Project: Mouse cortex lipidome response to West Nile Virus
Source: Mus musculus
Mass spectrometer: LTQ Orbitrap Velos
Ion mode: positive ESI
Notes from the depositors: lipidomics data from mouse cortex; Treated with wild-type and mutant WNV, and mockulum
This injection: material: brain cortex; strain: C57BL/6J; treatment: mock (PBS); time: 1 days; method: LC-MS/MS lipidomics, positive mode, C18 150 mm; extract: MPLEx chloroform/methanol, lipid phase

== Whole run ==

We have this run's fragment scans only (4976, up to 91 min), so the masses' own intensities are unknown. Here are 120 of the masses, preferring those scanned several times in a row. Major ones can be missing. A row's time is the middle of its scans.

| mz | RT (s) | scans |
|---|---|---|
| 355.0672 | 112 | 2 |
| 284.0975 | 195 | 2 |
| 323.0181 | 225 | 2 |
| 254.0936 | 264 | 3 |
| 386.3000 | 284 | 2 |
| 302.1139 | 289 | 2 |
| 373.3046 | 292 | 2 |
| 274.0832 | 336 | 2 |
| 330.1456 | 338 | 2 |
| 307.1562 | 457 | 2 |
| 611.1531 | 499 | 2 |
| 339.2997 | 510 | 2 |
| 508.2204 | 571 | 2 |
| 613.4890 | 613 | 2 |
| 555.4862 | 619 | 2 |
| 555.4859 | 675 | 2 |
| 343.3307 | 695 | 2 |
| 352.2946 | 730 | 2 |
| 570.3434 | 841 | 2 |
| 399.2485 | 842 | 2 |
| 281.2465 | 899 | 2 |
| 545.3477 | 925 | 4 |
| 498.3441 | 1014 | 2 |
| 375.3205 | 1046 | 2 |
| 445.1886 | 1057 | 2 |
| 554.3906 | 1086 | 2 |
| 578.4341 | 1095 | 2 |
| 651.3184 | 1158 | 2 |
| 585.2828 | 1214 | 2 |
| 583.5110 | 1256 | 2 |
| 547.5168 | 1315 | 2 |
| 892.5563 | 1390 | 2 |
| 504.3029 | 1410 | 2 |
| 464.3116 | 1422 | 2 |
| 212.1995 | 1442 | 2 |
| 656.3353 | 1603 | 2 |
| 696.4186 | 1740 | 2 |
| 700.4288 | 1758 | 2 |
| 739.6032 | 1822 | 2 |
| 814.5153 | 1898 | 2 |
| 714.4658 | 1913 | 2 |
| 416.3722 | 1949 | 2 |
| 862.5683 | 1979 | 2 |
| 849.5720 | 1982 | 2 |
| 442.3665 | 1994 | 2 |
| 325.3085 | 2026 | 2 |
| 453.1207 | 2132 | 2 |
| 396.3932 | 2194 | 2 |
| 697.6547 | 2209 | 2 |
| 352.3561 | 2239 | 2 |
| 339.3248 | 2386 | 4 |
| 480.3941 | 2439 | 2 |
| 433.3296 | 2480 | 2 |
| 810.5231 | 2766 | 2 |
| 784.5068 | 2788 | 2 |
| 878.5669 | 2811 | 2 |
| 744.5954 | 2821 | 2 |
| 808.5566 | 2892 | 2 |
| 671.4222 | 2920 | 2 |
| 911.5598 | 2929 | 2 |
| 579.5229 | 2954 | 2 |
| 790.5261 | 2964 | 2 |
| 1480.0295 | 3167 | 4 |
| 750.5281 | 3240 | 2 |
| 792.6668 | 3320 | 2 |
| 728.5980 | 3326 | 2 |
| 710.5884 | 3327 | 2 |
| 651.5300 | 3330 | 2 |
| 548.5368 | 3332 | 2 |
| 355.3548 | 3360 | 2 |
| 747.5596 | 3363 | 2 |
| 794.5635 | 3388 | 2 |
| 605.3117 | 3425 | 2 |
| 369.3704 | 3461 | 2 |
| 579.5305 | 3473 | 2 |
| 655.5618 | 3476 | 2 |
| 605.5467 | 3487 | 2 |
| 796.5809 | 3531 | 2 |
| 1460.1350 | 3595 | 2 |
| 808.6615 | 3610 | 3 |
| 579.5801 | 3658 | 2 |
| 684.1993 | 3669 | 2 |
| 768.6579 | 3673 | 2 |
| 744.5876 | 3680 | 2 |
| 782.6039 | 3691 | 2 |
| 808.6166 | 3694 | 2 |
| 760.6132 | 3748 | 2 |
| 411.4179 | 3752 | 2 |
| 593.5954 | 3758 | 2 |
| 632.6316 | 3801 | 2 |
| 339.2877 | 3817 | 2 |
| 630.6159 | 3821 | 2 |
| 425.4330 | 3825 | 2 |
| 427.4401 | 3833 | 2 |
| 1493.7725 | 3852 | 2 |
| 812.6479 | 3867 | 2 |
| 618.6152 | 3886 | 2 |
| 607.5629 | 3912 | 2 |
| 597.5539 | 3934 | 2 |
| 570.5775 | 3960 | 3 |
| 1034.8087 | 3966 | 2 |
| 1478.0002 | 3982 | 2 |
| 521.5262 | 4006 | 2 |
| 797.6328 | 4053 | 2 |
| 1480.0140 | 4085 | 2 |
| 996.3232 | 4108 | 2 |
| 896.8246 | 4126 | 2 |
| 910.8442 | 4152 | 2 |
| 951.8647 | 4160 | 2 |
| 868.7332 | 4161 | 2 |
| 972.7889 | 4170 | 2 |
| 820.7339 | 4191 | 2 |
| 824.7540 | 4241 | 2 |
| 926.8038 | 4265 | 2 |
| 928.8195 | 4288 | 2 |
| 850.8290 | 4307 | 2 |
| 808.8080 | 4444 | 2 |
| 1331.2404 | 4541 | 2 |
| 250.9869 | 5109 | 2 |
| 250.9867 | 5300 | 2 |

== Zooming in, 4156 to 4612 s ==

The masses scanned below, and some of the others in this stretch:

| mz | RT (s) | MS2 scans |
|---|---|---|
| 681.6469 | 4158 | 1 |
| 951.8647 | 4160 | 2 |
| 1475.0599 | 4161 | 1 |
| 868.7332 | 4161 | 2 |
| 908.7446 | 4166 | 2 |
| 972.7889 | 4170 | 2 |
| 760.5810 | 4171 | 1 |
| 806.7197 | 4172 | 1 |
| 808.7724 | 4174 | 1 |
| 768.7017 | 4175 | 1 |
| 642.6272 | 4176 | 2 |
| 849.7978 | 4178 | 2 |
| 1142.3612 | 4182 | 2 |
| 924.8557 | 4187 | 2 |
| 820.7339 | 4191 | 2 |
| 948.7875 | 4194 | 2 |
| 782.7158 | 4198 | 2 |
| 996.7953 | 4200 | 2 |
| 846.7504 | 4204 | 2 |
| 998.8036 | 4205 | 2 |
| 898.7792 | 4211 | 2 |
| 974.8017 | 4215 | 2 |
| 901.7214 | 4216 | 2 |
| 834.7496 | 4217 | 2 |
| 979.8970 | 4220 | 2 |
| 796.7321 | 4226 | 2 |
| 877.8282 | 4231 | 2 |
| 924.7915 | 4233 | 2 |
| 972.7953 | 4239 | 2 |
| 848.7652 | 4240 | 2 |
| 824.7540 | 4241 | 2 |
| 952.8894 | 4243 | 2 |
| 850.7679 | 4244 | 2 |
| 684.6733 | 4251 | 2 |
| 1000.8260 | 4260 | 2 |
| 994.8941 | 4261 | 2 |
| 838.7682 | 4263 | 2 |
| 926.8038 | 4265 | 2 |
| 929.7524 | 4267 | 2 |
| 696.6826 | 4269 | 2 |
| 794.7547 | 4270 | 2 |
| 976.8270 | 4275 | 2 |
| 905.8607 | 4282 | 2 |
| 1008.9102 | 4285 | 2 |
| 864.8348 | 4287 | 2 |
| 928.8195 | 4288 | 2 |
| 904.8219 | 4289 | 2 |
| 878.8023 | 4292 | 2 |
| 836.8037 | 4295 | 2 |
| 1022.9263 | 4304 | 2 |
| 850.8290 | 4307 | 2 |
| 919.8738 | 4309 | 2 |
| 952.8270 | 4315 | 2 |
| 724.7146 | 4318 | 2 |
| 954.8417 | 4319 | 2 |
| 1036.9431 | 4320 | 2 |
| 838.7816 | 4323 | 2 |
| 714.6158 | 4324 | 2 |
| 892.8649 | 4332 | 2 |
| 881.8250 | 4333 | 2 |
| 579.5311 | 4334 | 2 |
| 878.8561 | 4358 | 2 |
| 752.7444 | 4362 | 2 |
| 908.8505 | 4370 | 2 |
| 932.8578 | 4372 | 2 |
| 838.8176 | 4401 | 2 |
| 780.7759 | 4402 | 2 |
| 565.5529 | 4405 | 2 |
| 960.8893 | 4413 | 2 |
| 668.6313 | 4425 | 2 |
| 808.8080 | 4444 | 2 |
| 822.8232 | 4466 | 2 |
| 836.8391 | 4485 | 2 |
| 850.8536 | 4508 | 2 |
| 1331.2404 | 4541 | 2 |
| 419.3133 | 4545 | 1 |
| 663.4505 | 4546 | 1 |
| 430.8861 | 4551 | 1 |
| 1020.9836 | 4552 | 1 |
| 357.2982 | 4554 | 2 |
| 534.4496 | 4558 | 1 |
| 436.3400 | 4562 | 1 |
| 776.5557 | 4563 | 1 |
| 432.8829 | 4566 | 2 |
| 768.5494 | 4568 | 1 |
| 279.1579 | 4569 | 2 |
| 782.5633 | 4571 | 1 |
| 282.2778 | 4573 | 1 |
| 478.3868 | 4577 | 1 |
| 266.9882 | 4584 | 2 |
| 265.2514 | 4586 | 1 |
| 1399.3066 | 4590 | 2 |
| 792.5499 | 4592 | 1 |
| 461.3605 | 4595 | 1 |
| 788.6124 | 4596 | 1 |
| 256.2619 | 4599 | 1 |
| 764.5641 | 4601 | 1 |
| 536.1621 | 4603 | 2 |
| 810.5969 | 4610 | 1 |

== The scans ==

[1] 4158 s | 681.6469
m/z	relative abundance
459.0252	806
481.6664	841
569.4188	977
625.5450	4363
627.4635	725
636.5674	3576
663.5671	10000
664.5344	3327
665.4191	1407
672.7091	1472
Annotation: Best ion formula, uncertain: C42H85N2O4+. A better scan would help confirm this. Much of the strong signal is not assigned to this ion.

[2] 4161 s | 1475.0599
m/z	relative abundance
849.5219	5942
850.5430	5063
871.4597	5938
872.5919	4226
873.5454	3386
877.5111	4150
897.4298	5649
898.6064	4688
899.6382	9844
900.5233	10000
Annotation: Best ion formula, uncertain: C81H154NO17P2+. Much of the strong signal is not assigned to this ion.

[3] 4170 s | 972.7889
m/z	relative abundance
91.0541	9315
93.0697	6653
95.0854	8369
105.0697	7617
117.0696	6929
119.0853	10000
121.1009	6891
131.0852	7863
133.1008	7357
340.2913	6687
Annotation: Small ions: 133.1008 C10H13+, 131.0852 C10H11+, 121.1009 C9H13+, 119.0853 C9H11+, 117.0696 C9H9+, 105.0697 C8H9+, 95.0854 C7H11+, 93.0697 C7H9+, 91.0541 C7H7+. Possible markers: 91.0541 (benzyl or tropylium).

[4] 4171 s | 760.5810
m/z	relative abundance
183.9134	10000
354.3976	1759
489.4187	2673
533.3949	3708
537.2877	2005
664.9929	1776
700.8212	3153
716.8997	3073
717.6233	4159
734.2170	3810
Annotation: Best ion formula, uncertain: C42H83NO8P+.

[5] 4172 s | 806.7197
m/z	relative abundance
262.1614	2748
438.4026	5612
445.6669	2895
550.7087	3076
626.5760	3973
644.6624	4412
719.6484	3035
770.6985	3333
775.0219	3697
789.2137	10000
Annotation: Best ion formula, uncertain: C50H96NO6+. A better scan would help confirm this.

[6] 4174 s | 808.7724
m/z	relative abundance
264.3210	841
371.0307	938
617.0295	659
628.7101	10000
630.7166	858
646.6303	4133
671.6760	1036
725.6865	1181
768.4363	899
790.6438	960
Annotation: Best ion formula, uncertain: C51H102NO5+. A better scan would help confirm this.

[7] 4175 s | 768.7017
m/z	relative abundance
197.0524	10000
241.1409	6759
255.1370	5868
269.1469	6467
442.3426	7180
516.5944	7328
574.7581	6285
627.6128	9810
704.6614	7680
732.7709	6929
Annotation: Best ion formula, uncertain: C47H94NO6+. A better scan would help confirm this.

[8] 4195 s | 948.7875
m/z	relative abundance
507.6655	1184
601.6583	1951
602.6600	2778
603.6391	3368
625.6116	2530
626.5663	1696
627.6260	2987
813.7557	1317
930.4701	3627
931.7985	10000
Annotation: Best ion formula, uncertain: C61H104NO6+. What was isolated is the M+2 isotope of that ion.

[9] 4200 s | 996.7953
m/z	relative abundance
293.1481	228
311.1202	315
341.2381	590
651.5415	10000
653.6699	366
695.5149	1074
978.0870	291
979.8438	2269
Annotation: Best ion formula, uncertain: C65H106NO6+. Class: Glycerolipids.
Annotated peaks: 651.5415 C39H73NO6+•

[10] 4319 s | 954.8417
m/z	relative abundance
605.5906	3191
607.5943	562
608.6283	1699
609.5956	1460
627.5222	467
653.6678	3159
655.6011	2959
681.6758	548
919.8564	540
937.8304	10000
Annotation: Best ion formula, uncertain: C61H112NO6+.

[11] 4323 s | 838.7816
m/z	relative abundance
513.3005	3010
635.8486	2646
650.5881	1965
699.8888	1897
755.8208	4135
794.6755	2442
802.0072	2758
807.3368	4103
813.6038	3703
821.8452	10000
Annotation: Best ion formula, uncertain: C52H104NO6+.

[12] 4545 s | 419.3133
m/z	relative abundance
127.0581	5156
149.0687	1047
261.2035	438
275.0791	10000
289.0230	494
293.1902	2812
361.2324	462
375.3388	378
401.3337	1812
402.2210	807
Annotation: Best ion formula, uncertain: C26H43O4+. A better scan would help confirm this. Much of the strong signal is not assigned to this ion.

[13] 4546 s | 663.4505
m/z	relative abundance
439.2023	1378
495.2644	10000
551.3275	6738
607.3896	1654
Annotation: Likely Tris(2,4-di-tert-butylphenyl)phosphate, CC(C)(C)c1ccc(OP(=O)(Oc2ccc(C(C)(C)C)cc2C(C)(C)C)Oc2ccc(C(C)(C)C)cc2C(C)(C)C)c(C(C)(C)C)c1 (C42H63O4P, [M+H]+). Class: Organic phosphoric acids and derivatives.
Structure candidates for C42H63O4P [M+H]+, most likely first: Tris(2,4-di-tert-butylphenyl)phosphate, CC(C)(C)c1ccc(OP(=O)(Oc2ccc(C(C)(C)C)cc2C(C)(C)C)Oc2ccc(C(C)(C)C)cc2C(C)(C)C)c(C(C)(C)C)c1, p=0.80 | tris(3,5-ditert-butylphenyl) phosphate, CC(C)(C)c1cc(OP(=O)(Oc2cc(C(C)(C)C)cc(C(C)(C)C)c2)Oc2cc(C(C)(C)C)cc(C(C)(C)C)c2)cc(C(C)(C)C)c1, p=0.04 | other, p=0.16
Annotated peaks: 439.2023 C26H32O4P+ | 495.2644 C30H40O4P+ | 551.3275 C34H48O4P+ | 607.3896 C38H56O4P+ loss of C4H8

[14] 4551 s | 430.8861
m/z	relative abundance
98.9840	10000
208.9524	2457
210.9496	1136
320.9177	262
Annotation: Likely inorganic or metal-containing ion.

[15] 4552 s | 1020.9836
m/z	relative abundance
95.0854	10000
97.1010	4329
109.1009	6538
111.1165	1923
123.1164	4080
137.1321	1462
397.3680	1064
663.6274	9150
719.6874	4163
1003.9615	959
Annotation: Lipid: TG 62:0 (C65H126O6, [M+NH4]+). Only the total of carbons and double bonds is known.
Annotated peaks: 95.0854 C7H11+ | 97.1010 C7H13+ | 109.1009 C8H13+ | 111.1165 C8H15+ | 123.1164 C9H15+ | 137.1321 C10H17+ | 397.3680 C25H49O3+ | 663.6274 C43H83O4+ | 719.6874 C47H91O4+ | 1003.9615 C65H127O6+ loss of NH3

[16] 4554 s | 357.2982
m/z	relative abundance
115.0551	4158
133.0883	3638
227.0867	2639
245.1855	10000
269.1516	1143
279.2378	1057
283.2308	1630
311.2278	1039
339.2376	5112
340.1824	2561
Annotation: The ion is C21H41O4+. A better scan would help confirm this. Much of the strong signal is not assigned to this ion.

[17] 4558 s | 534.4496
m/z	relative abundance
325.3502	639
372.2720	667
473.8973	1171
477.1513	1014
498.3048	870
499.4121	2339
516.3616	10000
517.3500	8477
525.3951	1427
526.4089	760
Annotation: Best ion formula, uncertain: C33H60NO4+. Much of the strong signal is not assigned to this ion.

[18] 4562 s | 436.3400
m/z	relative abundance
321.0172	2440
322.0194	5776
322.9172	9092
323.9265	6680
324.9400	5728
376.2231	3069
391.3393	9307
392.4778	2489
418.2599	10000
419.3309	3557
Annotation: Best ion formula, uncertain: C26H46NO4+. Much of the strong signal is not assigned to this ion.

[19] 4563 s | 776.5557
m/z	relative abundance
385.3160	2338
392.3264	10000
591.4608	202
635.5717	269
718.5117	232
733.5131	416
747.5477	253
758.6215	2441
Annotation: Best ion formula, uncertain: C45H79NO7P+. A better scan would help confirm this.
Annotated peaks: 392.3264 C21H47NO3P+ | 733.5131 C43H74O7P+ loss of C2H5N

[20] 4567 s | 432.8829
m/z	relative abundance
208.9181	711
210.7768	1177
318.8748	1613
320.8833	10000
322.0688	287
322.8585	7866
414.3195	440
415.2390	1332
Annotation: Likely inorganic or metal-containing ion. A better scan would help confirm this.

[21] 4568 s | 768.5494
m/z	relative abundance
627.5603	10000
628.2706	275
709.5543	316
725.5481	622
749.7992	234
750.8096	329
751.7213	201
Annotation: Best ion formula, uncertain: C43H79NO8P+.
Annotated peaks: 725.5481 C42H78O7P+ loss of HNCO

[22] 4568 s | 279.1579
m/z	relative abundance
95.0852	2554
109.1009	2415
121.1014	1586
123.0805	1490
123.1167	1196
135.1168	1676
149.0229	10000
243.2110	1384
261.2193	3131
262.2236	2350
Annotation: Ion C16H23O4+, likely [M+H]+ of C16H22O4; structure open. Class: Benzene and substituted derivatives.
Annotated peaks: 95.0852 C7H11+ | 109.1009 C8H13+ | 121.1014 C9H13+ | 123.0805 C8H11O+ | 123.1167 C9H15+ | 135.1168 C10H15+ | 149.0229 C8H5O3+

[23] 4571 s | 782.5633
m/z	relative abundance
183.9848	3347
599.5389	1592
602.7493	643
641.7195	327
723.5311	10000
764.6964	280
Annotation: The ion is C42H82NNaO8P+. Class: Glycerophospholipids. A better scan would help confirm this.

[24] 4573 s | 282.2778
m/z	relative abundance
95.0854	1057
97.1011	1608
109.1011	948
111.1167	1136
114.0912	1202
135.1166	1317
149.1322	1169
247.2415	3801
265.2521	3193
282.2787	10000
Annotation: A weak lead: FA 18:1 amide, C18H35NO, [M+H]+.
Annotated peaks: 95.0854 C7H11+ | 97.1011 C7H13+ | 109.1011 C8H13+ | 111.1167 C8H15+ | 114.0912 C6H12NO+ | 135.1166 C10H15+ | 149.1322 C11H17+ | 247.2415 C18H31+ loss of H2O + NH3 | 265.2521 C18H33O+ loss of NH3 | 282.2787 C18H36NO+ precursor

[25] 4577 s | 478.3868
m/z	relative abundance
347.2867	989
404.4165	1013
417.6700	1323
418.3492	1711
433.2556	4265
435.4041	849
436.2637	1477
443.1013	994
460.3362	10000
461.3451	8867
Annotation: Best ion formula, uncertain: C29H52NO4+. A better scan would help confirm this. Much of the strong signal is not assigned to this ion.

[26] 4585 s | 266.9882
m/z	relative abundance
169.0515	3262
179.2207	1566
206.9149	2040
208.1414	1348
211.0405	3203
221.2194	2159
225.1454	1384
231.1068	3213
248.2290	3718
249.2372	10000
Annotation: Likely inorganic or metal-containing ion. A better scan would help confirm this.

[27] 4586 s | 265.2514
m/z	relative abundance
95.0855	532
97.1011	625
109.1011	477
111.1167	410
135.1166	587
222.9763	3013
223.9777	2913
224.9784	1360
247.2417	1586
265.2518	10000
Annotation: The ion is C18H33O+.

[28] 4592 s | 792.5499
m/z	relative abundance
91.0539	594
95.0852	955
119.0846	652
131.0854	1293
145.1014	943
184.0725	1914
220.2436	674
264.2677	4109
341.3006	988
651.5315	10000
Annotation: The ion is C45H79NO8P+.

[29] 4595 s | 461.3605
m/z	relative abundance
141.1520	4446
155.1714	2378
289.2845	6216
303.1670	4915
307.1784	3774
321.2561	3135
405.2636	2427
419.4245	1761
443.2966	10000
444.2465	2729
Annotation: Best ion formula, uncertain: C29H49O4+. A better scan would help confirm this. Much of the strong signal is not assigned to this ion.

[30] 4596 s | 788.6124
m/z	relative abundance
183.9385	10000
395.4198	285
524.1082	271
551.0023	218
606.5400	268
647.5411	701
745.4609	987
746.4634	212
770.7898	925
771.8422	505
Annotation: Best ion formula, uncertain: C44H87NO8P+.

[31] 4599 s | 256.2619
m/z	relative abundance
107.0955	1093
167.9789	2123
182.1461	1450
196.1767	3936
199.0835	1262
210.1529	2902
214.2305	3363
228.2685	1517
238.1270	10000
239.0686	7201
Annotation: Best ion formula, uncertain: C16H34NO+. A better scan would help confirm this. Much of the strong signal is not assigned to this ion.

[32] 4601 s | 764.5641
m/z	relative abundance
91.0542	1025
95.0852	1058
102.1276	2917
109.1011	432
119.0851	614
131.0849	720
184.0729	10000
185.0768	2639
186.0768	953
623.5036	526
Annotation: Small ions: 131.0849 C10H11+, 119.0851 C9H11+, 102.1276 C6H16N+, 95.0852 C7H11+, 91.0542 C7H7+.

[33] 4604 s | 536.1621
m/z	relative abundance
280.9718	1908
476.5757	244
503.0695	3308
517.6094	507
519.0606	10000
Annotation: Likely siloxane background ion. A better scan would help confirm this.

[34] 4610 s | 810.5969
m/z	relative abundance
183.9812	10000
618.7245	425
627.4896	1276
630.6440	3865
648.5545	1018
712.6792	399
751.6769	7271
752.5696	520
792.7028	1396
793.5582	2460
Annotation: Best ion formula, uncertain: C46H85NO8P+.

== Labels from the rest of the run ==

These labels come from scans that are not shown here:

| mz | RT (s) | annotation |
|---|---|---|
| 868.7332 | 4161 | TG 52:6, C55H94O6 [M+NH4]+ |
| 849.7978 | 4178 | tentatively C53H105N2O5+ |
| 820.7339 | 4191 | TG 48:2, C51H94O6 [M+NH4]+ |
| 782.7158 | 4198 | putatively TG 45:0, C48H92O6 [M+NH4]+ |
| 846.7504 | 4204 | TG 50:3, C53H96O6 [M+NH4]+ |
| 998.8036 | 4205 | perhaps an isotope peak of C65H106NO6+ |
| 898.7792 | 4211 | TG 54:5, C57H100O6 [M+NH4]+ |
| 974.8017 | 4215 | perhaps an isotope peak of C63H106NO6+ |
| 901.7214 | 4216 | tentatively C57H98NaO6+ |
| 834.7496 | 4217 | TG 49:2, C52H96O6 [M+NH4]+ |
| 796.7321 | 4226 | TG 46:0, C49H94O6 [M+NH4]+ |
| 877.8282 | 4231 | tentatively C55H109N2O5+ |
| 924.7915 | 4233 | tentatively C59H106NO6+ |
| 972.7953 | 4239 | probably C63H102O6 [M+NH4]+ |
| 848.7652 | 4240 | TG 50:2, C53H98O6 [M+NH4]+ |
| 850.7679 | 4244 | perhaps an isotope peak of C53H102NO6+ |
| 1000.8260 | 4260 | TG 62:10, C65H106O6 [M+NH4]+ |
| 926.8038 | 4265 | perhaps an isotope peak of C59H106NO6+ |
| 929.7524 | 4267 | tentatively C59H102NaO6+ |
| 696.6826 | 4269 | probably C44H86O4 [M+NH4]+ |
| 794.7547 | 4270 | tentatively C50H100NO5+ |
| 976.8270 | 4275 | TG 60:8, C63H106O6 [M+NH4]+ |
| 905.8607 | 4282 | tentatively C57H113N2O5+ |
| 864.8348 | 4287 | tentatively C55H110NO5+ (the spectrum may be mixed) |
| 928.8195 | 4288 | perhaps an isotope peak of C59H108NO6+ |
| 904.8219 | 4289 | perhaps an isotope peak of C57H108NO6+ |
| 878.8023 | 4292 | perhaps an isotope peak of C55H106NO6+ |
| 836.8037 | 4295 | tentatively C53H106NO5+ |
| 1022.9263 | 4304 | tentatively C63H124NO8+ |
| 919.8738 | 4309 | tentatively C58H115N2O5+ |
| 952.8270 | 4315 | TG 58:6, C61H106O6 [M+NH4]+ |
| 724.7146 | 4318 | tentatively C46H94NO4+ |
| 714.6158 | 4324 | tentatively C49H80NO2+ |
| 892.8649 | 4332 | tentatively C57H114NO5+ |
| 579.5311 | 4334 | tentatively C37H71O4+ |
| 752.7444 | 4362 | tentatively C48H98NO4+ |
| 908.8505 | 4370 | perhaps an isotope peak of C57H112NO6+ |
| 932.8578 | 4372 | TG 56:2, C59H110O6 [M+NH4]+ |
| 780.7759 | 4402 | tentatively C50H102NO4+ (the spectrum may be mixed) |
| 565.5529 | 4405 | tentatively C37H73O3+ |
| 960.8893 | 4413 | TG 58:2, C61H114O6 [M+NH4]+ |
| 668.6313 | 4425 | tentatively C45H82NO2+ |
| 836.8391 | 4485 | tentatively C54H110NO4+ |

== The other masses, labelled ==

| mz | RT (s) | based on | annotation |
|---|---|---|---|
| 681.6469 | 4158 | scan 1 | tentatively C42H85N2O4+ (the spectrum may be mixed) |
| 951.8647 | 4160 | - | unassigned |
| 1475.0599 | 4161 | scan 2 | tentatively C81H154NO17P2+ (the spectrum may be mixed) |
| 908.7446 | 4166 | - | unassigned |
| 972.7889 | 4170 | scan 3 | unassigned |
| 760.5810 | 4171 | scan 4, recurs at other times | tentatively C42H83NO8P+ (perhaps background, or a peak's tail) |
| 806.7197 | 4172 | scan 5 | tentatively C50H96NO6+ |
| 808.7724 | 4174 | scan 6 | tentatively C51H102NO5+ |
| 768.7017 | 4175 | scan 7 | tentatively C47H94NO6+ |
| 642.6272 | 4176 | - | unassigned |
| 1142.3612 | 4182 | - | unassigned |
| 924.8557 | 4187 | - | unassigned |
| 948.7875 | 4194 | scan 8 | perhaps an isotope peak of C61H104NO6+ |
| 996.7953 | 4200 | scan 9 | tentatively C65H106NO6+ |
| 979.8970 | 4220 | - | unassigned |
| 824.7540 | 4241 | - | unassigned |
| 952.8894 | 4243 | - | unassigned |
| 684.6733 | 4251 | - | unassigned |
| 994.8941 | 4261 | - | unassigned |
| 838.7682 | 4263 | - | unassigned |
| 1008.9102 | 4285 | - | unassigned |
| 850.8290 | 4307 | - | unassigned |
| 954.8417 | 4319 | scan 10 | tentatively C61H112NO6+ |
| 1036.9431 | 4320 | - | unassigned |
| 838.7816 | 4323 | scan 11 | tentatively C52H104NO6+ |
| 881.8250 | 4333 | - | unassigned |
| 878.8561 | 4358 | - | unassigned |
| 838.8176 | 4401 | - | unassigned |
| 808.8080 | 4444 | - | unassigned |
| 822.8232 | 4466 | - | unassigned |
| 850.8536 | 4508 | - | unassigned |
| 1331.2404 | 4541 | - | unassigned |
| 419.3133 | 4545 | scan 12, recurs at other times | tentatively C26H43O4+ (the spectrum may be mixed) (perhaps background, or a peak's tail) |
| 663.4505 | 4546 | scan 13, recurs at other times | likely Tris(2,4-di-tert-butylphenyl)phosphate, C42H63O4P [M+H]+, usually a lab contaminant (perhaps background, or a peak's tail) |
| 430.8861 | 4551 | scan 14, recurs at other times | probably an inorganic or metal-containing ion (perhaps background, or a peak's tail) |
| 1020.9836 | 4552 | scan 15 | TG 62:0, C65H126O6 [M+NH4]+ |
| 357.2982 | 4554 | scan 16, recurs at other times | probably C21H41O4+ (the spectrum may be mixed) (perhaps background, or a peak's tail) |
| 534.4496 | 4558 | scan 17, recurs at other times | tentatively C33H60NO4+ (the spectrum may be mixed) (perhaps background, or a peak's tail) |
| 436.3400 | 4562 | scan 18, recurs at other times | tentatively C26H46NO4+ (the spectrum may be mixed) (perhaps background, or a peak's tail) |
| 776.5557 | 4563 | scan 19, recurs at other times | tentatively C45H79NO7P+ (perhaps background, or a peak's tail) |
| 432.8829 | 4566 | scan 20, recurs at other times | probably an inorganic or metal-containing ion (perhaps background, or a peak's tail) |
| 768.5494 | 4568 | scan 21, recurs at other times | tentatively C43H79NO8P+ (perhaps background, or a peak's tail) |
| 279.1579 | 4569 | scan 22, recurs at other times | probably C16H22O4 [M+H]+ (perhaps background, or a peak's tail) |
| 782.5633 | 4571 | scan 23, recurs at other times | probably C42H82NNaO8P+ (perhaps background, or a peak's tail) |
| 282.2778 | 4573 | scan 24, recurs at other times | tentatively FA 18:1 amide, C18H35NO [M+H]+, usually a lab contaminant (perhaps background, or a peak's tail) |
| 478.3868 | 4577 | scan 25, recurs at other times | tentatively C29H52NO4+ (the spectrum may be mixed) (perhaps background, or a peak's tail) |
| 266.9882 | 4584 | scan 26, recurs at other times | probably an inorganic or metal-containing ion (perhaps background, or a peak's tail) |
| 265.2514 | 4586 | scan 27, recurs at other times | probably C18H33O+ (perhaps background, or a peak's tail) |
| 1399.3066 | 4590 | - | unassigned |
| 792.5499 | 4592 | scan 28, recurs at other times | probably C45H79NO8P+ (perhaps background, or a peak's tail) |
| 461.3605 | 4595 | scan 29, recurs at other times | tentatively C29H49O4+ (the spectrum may be mixed) (perhaps background, or a peak's tail) |
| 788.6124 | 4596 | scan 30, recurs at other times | tentatively C44H87NO8P+ (perhaps background, or a peak's tail) |
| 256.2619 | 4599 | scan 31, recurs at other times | tentatively C16H34NO+ (the spectrum may be mixed) (perhaps background, or a peak's tail) |
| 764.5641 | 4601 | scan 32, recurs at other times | unassigned (perhaps background, or a peak's tail) |
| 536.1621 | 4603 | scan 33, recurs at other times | probably a siloxane background ion (perhaps background, or a peak's tail) |
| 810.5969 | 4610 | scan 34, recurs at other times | tentatively C46H85NO8P+ (perhaps background, or a peak's tail) |